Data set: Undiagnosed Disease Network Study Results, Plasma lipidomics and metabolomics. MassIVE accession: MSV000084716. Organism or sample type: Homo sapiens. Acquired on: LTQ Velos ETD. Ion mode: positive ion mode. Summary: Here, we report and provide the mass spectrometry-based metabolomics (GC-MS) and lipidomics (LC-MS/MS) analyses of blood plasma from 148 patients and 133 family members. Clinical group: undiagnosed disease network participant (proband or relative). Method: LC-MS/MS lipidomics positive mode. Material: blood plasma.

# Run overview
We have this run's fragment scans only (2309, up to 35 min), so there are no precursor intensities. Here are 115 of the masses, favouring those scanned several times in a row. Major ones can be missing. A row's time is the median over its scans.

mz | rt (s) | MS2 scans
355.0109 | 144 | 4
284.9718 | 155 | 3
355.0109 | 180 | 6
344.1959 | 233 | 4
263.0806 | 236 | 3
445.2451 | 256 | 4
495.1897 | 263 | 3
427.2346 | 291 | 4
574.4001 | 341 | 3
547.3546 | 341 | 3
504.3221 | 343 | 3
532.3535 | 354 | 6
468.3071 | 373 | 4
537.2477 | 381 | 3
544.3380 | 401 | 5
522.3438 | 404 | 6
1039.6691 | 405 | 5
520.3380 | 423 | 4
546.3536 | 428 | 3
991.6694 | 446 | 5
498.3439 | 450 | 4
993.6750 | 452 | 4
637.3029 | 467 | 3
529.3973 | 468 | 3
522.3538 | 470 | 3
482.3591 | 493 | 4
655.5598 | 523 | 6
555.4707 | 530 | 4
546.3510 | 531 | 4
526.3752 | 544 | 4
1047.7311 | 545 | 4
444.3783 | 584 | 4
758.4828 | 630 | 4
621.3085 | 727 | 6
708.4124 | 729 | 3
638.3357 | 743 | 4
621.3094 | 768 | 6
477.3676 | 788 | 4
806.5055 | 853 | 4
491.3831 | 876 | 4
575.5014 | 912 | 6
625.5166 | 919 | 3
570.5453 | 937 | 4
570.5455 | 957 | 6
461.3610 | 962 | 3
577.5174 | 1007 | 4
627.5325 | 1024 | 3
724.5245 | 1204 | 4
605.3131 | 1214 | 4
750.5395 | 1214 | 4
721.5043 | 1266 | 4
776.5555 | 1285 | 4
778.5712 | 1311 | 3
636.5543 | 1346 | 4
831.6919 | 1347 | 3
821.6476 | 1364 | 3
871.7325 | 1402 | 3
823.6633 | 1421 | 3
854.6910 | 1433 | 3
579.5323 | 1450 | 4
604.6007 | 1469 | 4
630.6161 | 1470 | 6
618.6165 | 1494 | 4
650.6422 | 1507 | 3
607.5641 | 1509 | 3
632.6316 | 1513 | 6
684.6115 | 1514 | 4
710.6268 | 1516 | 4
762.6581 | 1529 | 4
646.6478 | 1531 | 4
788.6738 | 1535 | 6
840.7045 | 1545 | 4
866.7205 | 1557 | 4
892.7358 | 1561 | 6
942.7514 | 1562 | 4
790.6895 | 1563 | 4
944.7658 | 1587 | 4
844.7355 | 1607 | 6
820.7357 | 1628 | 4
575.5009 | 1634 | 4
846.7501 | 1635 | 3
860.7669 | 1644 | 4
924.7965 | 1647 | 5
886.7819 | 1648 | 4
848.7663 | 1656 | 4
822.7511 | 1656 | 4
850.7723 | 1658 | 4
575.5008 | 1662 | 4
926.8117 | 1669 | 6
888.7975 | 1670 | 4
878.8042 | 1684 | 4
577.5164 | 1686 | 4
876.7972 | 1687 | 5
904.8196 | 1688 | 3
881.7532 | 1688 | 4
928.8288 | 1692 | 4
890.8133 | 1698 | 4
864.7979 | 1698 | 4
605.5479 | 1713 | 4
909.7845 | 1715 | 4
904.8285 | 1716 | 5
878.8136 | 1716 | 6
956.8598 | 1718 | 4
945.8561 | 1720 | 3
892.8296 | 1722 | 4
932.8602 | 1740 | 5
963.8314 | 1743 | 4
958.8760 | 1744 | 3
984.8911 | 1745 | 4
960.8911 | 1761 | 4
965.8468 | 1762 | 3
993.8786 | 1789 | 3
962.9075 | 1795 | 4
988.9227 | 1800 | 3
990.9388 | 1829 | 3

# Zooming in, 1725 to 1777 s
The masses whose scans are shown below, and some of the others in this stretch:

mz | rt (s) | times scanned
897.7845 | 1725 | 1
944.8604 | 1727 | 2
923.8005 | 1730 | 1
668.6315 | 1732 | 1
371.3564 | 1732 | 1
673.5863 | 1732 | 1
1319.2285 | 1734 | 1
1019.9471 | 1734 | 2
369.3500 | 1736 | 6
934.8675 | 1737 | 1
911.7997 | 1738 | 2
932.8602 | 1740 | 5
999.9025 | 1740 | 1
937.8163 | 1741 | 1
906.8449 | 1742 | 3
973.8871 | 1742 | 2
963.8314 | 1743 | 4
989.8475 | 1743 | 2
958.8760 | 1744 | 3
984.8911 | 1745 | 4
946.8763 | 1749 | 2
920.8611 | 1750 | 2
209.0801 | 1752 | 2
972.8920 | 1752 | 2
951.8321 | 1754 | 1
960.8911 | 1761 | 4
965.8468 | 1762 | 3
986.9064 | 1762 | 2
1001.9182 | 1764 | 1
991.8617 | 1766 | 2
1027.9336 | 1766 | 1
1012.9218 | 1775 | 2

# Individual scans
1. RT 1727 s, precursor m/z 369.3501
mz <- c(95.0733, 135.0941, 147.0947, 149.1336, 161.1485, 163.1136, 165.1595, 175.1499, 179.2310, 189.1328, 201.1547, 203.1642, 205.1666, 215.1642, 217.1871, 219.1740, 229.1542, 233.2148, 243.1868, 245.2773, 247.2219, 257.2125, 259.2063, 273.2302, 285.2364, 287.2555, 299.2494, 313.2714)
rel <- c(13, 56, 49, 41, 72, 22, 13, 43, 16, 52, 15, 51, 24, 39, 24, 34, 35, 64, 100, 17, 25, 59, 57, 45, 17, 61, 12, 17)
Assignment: Best ion formula, uncertain: C27H45+. A better scan would help confirm this. Some main peaks are unassigned, so the spectrum may be mixed.

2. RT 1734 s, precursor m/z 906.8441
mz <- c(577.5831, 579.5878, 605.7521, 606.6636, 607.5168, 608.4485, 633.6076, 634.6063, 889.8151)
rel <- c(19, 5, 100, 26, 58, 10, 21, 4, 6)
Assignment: Best ion formula, uncertain: C57H112NO6+.

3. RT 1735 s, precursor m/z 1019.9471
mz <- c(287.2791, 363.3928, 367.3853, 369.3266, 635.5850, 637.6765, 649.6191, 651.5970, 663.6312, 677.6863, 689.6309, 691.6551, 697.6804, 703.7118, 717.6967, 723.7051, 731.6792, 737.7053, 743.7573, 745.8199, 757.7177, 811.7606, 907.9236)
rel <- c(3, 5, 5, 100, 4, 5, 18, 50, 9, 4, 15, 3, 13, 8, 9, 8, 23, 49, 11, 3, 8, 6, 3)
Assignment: Best ion formula, uncertain: C72H123O2+. A better scan would help confirm this. Some main peaks are unassigned, so the spectrum may be mixed.

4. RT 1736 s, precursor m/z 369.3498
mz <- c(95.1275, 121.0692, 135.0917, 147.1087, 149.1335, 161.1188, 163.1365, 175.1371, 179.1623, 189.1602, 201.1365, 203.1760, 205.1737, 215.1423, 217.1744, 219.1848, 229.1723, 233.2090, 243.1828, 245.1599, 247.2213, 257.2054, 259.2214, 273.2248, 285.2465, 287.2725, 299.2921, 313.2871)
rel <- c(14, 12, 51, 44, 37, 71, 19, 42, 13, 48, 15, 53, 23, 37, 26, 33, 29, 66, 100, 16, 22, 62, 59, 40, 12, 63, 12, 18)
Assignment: Best ion formula, uncertain: C27H45+. A better scan would help confirm this. Some main peaks are unassigned, so the spectrum may be mixed.

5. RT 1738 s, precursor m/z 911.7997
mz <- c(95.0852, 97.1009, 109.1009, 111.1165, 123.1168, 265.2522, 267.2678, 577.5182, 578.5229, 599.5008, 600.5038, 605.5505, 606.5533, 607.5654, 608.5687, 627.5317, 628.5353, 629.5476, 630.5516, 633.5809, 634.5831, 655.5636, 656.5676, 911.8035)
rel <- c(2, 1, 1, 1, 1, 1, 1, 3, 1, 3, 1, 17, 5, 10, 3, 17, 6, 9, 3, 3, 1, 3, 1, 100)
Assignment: C57H108NaO6+; most likely C57H108O6 as [M+Na]+. No structure assigned. Likely class: Glycerolipids.
Peak assignments: 95.0852: C7H11+; 97.1009: C7H13+; 109.1009: C8H13+; 123.1168: C9H15+; 265.2522: C18H33O+; 267.2678: C18H35O+; 577.5182: C37H69O4+; 599.5008: C37H68NaO4+; 605.5505: C39H73O4+; 607.5654: C39H75O4+; 627.5317: C39H72NaO4+; 633.5809: C41H77O4+; 655.5636: C41H76NaO4+; 911.8035: C57H108NaO6+ (precursor)

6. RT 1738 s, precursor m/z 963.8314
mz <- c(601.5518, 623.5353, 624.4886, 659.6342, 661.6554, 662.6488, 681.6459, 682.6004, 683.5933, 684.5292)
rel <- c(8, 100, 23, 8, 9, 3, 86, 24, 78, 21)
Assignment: Best ion formula, uncertain: C61H112NaO6+.
Peak assignments: 623.5353: C40H72NaO3+; 659.6342: C44H83O3+; 684.5292: C41H73NaO6+•

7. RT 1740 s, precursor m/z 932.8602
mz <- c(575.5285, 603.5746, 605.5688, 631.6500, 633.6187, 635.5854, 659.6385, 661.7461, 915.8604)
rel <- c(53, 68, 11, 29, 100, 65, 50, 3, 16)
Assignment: Best ion formula, uncertain: C59H114NO6+.

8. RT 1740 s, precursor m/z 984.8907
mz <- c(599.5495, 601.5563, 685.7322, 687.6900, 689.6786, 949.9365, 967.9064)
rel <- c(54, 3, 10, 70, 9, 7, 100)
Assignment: Best ion formula, uncertain: C63H118NO6+.
Peak assignments: 689.6786: C46H89O3+

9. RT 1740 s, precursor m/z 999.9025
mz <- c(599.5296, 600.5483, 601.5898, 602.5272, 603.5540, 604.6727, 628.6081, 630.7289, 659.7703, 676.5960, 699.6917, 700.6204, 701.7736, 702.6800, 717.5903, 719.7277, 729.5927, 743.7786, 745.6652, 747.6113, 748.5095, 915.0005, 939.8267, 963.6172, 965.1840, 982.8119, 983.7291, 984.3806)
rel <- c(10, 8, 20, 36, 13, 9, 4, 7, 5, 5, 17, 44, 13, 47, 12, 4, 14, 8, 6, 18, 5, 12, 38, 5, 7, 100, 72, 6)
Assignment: Best ion formula, uncertain: C63H119N2O6+. Another ion of the same compound would help confirm this.

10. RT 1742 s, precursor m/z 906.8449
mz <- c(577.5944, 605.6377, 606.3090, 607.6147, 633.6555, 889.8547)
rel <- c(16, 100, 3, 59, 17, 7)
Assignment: Comes out with scan 5, and the two masses fit one molecule, C57H108O6, as [M+Na]+ there and [M+NH4]+ here. That would make the ion C57H112NO6+.

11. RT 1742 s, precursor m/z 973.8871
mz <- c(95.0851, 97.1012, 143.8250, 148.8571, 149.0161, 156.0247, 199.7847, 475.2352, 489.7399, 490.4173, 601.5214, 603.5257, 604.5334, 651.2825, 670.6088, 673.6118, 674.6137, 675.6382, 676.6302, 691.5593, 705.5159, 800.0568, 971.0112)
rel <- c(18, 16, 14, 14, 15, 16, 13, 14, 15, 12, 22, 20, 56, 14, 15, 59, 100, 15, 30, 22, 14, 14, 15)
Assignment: Best ion formula, uncertain: C61H117N2O6+. Another ion of the same compound would help confirm this.

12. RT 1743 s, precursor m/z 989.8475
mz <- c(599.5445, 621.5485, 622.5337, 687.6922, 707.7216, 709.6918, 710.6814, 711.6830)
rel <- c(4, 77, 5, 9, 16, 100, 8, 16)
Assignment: The ion is C63H114NaO6+. A better scan would help confirm this.

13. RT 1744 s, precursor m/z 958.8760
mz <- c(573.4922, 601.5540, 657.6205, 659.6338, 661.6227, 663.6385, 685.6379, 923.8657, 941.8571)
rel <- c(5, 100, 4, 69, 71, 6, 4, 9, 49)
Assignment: Best ion formula, uncertain: C61H116NO6+.
Peak assignments: 601.5540: C40H73O3+; 659.6338: C44H83O3+

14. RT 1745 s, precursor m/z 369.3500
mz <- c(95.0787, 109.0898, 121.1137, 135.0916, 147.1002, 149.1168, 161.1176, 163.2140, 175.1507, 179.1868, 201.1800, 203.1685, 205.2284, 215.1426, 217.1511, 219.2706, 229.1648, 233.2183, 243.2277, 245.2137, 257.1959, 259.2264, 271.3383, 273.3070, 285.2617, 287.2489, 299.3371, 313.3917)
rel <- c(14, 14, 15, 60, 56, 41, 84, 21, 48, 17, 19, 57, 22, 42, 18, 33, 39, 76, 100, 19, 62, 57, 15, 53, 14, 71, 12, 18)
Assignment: Best ion formula, uncertain: C27H45+. A better scan would help confirm this. Some main peaks are unassigned, so the spectrum may be mixed.

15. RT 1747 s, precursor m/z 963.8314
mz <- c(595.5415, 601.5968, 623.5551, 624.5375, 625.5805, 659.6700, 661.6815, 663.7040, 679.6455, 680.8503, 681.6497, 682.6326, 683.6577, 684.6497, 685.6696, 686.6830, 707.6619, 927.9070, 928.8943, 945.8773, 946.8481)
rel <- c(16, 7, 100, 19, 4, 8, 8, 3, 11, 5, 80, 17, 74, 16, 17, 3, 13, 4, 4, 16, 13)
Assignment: Best ion formula, uncertain: C61H112NaO6+.
Peak assignments: 623.5551: C37H76NaO5+; 659.6700: C45H87O2+; 681.6497: C45H86NaO2+; 685.6696: C43H89O5+

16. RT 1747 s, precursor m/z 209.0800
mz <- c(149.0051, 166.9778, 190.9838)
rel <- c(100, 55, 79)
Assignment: The ion is C11H13O4+. A better scan would help confirm this. Some main peaks are unassigned, so the spectrum may be mixed.

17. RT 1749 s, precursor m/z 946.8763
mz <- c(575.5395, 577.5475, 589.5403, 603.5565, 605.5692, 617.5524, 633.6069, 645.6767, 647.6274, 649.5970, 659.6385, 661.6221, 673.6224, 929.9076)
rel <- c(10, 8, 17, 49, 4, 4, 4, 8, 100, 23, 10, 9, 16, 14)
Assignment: Best ion formula, uncertain: C60H116NO6+.

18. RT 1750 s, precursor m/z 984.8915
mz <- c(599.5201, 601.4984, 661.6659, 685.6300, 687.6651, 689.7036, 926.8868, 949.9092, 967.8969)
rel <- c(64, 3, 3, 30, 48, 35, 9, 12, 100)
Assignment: Best ion formula, uncertain: C63H118NO6+.

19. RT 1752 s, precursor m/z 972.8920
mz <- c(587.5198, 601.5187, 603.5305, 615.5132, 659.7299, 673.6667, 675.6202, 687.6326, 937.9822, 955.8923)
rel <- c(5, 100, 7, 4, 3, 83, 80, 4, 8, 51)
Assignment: The ion is C62H118NO6+.

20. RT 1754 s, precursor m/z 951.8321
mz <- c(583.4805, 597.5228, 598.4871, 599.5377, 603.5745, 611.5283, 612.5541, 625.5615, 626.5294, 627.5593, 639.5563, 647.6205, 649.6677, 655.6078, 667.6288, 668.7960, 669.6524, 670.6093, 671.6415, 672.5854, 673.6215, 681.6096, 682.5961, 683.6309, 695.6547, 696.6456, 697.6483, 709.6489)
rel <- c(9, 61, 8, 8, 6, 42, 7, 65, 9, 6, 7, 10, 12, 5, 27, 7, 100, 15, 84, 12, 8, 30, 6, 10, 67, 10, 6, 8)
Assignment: Best ion formula, uncertain: C60H112NaO6+. Another ion of the same compound would help confirm this.

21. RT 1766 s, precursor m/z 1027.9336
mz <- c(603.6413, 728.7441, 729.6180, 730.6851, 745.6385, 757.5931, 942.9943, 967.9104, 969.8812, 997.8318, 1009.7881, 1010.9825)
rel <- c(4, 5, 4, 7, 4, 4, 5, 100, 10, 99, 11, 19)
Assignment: Best ion formula, uncertain: C65H123N2O6+. Another ion of the same compound would help confirm this.

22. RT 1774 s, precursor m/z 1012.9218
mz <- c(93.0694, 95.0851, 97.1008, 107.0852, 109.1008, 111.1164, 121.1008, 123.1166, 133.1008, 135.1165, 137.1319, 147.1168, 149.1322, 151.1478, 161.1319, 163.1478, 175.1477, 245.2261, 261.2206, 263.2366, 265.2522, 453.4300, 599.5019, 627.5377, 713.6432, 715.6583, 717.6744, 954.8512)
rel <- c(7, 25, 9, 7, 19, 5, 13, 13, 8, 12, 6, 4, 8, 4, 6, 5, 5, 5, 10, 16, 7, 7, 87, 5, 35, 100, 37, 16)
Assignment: Lipid: TG 62:4 (C65H118O6, [M+NH4]+).
Peak assignments: 93.0694: C7H9+; 95.0851: C7H11+; 97.1008: C7H13+; 107.0852: C8H11+; 109.1008: C8H13+; 111.1164: C8H15+; 121.1008: C9H13+; 123.1166: C9H15+; 133.1008: C10H13+; 135.1165: C10H15+; 137.1319: C10H17+; 147.1168: C11H15+; 149.1322: C11H17+; 151.1478: C11H19+; 161.1319: C12H17+; 163.1478: C12H19+; 175.1477: C13H19+; 245.2261: C18H29+; 261.2206: C18H29O+; 263.2366: C18H31O+; 265.2522: C18H33O+; 453.4300: C29H57O3+; 599.5019: C39H67O4+; 713.6432: C47H85O4+; 715.6583: C47H87O4+; 717.6744: C47H89O4+

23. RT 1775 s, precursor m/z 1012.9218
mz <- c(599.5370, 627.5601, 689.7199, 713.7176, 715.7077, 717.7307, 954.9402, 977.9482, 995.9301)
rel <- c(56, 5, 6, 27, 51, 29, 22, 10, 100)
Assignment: Best ion formula, uncertain: C65H122NO6+.

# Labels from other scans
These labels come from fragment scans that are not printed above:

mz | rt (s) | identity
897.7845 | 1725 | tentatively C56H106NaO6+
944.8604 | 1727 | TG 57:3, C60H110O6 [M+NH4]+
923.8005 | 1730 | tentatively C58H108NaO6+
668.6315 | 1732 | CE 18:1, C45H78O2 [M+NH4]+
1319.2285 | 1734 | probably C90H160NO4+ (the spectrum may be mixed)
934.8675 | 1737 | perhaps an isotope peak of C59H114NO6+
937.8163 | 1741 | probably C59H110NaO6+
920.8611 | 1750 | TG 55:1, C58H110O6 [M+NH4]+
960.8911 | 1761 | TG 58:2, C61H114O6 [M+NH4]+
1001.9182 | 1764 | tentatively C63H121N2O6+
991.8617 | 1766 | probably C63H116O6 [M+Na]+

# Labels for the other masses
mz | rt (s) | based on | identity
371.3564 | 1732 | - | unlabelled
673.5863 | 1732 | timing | probably [M+Na]+ of the molecule that gives 668.6315 (CE 18:1)
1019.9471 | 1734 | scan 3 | tentatively C72H123O2+ (the spectrum may be mixed)
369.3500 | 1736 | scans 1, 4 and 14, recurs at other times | tentatively C27H45+ (the spectrum may be mixed) (perhaps background, or a peak's tail)
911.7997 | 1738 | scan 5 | probably C57H108O6 [M+Na]+
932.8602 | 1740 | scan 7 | tentatively C59H114NO6+
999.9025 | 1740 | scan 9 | tentatively C63H119N2O6+
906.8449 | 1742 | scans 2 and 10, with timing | probably [M+NH4]+ of the molecule that gives 911.7997 (C57H108O6)
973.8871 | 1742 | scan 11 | tentatively C61H117N2O6+
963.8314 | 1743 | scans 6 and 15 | tentatively C61H112NaO6+
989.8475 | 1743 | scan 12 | probably C63H114NaO6+
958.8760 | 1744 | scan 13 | tentatively C61H116NO6+
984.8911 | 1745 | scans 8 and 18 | tentatively C63H118NO6+
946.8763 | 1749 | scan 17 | tentatively C60H116NO6+
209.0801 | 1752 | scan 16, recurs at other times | probably C11H13O4+ (the spectrum may be mixed) (perhaps background, or a peak's tail)
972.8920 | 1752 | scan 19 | probably C62H118NO6+
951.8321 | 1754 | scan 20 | tentatively C60H112NaO6+
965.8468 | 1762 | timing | probably [M+Na]+ of the molecule that gives 960.8911 (TG 58:2)
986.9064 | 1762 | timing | probably [M+NH4]+ of the molecule that gives 991.8617 (C63H116O6)
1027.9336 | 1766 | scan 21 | tentatively C65H123N2O6+
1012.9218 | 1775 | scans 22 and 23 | TG 62:4, C65H118O6 [M+NH4]+

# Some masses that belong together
- At 1732 s, 2 masses probably come from one molecule, CE 18:1 (C45H78O2): 668.6315 [M+NH4]+ and 673.5863 [M+Na]+.
- At 1738 s, 2 masses probably come from one molecule, C57H108O6: 911.7997 [M+Na]+ and 906.8449 [M+NH4]+.
- At 1761 s, 2 masses probably come from one molecule, TG 58:2 (C61H114O6): 960.8911 [M+NH4]+ and 965.8468 [M+Na]+.
- At 1766 s, 2 masses probably come from one molecule, C63H116O6: 991.8617 [M+Na]+ and 986.9064 [M+NH4]+.